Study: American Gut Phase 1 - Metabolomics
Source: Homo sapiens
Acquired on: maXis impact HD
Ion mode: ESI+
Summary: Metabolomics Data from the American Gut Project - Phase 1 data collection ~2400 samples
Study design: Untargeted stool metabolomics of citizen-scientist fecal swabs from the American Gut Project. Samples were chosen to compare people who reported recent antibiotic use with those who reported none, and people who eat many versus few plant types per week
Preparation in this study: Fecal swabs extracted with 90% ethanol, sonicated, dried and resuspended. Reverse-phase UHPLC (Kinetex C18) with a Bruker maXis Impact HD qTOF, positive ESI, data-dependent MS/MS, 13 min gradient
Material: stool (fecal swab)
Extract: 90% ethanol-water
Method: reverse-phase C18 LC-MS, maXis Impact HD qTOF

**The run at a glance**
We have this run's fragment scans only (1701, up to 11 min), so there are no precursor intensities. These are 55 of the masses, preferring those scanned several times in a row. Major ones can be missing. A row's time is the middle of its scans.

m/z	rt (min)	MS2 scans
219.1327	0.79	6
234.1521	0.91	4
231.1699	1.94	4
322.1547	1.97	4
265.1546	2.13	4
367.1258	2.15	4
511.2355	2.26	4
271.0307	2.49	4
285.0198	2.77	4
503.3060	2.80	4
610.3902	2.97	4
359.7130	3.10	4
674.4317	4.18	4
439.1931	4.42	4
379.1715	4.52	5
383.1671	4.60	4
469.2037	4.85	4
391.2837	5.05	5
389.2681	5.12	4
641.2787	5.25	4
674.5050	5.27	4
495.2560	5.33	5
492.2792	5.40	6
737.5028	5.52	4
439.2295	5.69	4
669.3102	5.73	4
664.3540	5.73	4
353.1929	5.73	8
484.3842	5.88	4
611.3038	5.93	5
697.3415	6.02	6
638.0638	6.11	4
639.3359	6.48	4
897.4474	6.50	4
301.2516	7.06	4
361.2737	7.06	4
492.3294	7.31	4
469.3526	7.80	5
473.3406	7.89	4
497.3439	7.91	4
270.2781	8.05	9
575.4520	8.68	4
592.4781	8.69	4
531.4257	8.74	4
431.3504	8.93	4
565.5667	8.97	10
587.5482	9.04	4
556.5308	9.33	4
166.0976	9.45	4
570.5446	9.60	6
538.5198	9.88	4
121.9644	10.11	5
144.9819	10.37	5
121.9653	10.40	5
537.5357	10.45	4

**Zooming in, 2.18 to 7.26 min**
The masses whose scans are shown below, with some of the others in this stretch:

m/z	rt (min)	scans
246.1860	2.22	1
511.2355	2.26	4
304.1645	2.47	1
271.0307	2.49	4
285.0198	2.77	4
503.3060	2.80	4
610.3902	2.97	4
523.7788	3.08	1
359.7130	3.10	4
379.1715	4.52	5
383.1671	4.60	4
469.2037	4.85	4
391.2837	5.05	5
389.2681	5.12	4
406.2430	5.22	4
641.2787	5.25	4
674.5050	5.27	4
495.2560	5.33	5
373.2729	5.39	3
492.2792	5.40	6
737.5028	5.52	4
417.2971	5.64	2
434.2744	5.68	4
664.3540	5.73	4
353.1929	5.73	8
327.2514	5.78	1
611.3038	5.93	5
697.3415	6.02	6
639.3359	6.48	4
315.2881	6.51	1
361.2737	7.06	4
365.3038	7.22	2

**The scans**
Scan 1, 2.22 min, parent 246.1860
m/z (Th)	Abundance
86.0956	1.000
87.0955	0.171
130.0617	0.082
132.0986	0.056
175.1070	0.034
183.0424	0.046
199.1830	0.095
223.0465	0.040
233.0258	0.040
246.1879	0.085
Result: Low-mass fragments fit 86.0956 C5H12N+. Candidate ion formulas, none certain: C16H24NO+ 0.34. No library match.

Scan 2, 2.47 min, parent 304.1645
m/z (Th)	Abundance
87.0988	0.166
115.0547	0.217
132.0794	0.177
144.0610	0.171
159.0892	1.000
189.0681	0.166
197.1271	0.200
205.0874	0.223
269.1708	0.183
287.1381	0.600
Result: Ion formula probably C16H22N3O3+. Confidence 0.58.
Structure candidates for C16H21N3O3 [M+H]+, most likely first:
- 0.19 tryptophylvaline, CC(C)C(NC(=O)C(N)Cc1c[nH]c2ccccc12)C(=O)O
- 0.04 Val-trp, CC(C)C(N)C(=O)NC(Cc1c[nH]c2ccccc12)C(=O)O
- 0.03 COC(=O)C(C)(C)NC(=O)C(N)Cc1c[nH]c2ccccc12 (in silico)
- 0.03 CCCC(NC(=O)C(N)Cc1c[nH]c2ccccc12)C(=O)O (in silico)
- 0.71 not listed
Assigned peaks:
- m/z 115.0547 C9H7+ (loss of C7H15N3O3)
- m/z 197.1271 C10H17N2O2+ (loss of C6H5NO)
- m/z 205.0874 C15H11N+•
- m/z 287.1381 C16H19N2O3+ (loss of NH3)

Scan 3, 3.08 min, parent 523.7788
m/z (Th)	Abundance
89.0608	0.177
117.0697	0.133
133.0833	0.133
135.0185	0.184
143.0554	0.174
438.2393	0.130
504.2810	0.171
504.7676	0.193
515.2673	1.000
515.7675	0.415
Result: Low-mass fragments fit 117.0697 C9H9+. No confident formula. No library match.

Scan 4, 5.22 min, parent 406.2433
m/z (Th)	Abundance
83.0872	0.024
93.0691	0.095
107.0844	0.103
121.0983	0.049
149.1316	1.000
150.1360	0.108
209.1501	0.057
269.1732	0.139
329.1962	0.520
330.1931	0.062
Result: Ion C19H36NO8+, likely [M+NH4]+ of C19H32O8; structure open. Confidence 0.97.
Assigned peaks:
- m/z 93.0691 C7H9+
- m/z 107.0844 C8H11+
- m/z 149.1316 C11H17+
- m/z 269.1732 C15H25O4+ (loss of C4H11NO4)
- m/z 329.1962 C17H29O6+ (loss of C2H7NO2)

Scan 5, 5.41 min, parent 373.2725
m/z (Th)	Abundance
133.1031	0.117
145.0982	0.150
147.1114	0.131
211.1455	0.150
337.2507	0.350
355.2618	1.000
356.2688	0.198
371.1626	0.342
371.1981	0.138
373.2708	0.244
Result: Ion formula C24H37O3+; adduct and structure open. Confidence 0.98.
Assigned peaks:
- m/z 337.2507 C24H33O+ (loss of 2 H2O)
- m/z 355.2618 C24H35O2+ (loss of H2O)
- m/z 356.2688 C24H36O2+•
- m/z 373.2708 precursor

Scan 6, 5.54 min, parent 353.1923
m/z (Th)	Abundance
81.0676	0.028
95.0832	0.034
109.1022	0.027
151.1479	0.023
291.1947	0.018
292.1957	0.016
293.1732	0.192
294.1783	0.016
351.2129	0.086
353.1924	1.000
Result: Ion C17H30NaO6+, likely [M+Na]+ of C17H30O6; structure open. Confidence 0.96.
Structure candidates for C17H30O6 [M+Na]+, most likely first:
- 0.11 (3,7-diacetyloxy-2,8-dimethylnonan-5-yl) acetate, CC(=O)OC(CC(OC(C)=O)C(C)C)CC(OC(C)=O)C(C)C
- 0.11 2,2-bis(acetyloxymethyl)nonyl acetate, CCCCCCCC(COC(C)=O)(COC(C)=O)COC(C)=O
- 0.78 not listed
Assigned peaks:
- m/z 151.1479 C11H19+
- m/z 353.1924 precursor

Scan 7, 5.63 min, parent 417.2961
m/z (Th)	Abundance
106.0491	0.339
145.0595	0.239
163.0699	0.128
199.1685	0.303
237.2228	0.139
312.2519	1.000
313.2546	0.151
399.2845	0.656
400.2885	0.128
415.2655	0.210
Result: Ion C21H41N2O6+, likely [M+H]+ of C21H40N2O6; structure open. Confidence 0.88.
Structure candidates for C21H40N2O6 [M+H]+, most likely first:
- 0.17 CCCCCCCCCCCCCC(O)CC(=O)NCC(=O)NC(CO)C(=O)O (in silico)
- 0.04 CC(C)CCCCCCCCCCC(O)CC(=O)NCC(=O)NC(CO)C(=O)O (in silico)
- 0.79 not listed
Assigned peaks:
- m/z 106.0491 C3H8NO3+
- m/z 145.0595 C5H9N2O3+
- m/z 199.1685 C12H23O2+
- m/z 312.2519 C18H34NO3+ (loss of C3H7NO3)
- m/z 399.2845 C21H39N2O5+ (loss of H2O)

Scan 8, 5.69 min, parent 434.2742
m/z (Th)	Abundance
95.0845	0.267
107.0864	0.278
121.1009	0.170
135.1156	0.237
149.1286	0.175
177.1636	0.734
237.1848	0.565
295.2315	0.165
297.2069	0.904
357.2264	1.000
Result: Ion C21H40NO8+, likely [M+NH4]+ of C21H36O8; structure open. Confidence 0.98.
Structure candidates for C21H36O8 [M+NH4]+, most likely first:
- 0.07 [7-acetyloxy-4,4-bis(3-acetyloxypropyl)heptyl] acetate, CC(=O)OCCCC(CCCOC(C)=O)(CCCOC(C)=O)CCCOC(C)=O
- 0.05 [(2S,3S,4R)-2,3,4-triacetyloxytridecyl] acetate, CCCCCCCCCC(OC(C)=O)C(OC(C)=O)C(COC(C)=O)OC(C)=O
- 0.88 not listed
Assigned peaks:
- m/z 95.0845 C7H11+
- m/z 121.1009 C9H13+
- m/z 135.1156 C10H15+
- m/z 177.1636 C13H21+
- m/z 237.1848 C15H25O2+ (loss of C6H15NO6)
- m/z 297.2069 C17H29O4+ (loss of C4H11NO4)
- m/z 357.2264 C19H33O6+ (loss of C2H7NO2)

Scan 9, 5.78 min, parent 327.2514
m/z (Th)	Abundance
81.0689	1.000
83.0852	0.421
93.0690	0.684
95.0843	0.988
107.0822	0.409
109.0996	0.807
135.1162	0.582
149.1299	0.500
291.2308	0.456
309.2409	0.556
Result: Ion C19H35O4+, likely [M+H]+ of C19H34O4; structure open.

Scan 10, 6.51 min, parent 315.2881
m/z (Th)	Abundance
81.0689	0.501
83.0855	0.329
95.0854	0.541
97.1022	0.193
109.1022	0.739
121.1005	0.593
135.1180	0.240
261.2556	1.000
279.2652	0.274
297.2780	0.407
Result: Ion formula probably C19H39O3+. This ion alone may not settle the call. Confidence 0.88.
Assigned peaks:
- m/z 81.0689 C6H9+
- m/z 83.0855 C6H11+
- m/z 95.0854 C7H11+
- m/z 121.1005 C9H13+
- m/z 261.2556 C19H33+ (loss of 3 H2O)
- m/z 297.2780 C19H37O2+ (loss of H2O)

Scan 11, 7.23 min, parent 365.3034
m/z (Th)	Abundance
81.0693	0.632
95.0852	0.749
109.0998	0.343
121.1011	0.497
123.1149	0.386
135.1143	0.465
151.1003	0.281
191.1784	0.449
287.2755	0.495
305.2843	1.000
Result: Ion formula C23H41O3+; adduct and structure open. A better scan would help confirm this.

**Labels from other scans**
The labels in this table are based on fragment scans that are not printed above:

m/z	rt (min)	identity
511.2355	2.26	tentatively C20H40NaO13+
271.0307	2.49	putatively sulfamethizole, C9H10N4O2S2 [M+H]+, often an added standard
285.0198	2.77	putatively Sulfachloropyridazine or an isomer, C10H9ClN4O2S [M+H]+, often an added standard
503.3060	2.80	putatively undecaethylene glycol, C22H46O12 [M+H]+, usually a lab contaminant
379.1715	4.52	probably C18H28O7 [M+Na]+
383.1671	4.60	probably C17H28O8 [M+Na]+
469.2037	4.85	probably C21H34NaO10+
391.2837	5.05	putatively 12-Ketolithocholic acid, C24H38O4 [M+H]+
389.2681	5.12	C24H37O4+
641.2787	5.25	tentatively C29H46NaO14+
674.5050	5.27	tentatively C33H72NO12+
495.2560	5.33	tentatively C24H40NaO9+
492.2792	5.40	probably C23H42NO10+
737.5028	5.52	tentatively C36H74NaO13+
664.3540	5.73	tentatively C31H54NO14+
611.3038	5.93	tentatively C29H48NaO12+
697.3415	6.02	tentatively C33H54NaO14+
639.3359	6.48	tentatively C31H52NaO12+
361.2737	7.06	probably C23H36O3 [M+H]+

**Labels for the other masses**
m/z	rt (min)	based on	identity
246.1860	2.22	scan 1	unassigned
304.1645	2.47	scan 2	tentatively C16H22N3O3+
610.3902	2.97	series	likely a PEG-type polymer or detergent, in a series 44.026 Da apart in neutral mass
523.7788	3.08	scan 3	unassigned
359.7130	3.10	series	likely a PEG-type polymer or detergent, in a series 44.026 Da apart in neutral mass
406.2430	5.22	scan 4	probably C19H32O8 [M+NH4]+
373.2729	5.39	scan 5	C24H37O3+
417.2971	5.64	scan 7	probably C21H40N2O6 [M+H]+
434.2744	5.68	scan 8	probably C21H36O8 [M+NH4]+
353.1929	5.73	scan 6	probably C17H30O6 [M+Na]+
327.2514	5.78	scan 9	probably C19H34O4 [M+H]+
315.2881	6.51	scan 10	tentatively C19H39O3+
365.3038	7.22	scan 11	probably C23H41O3+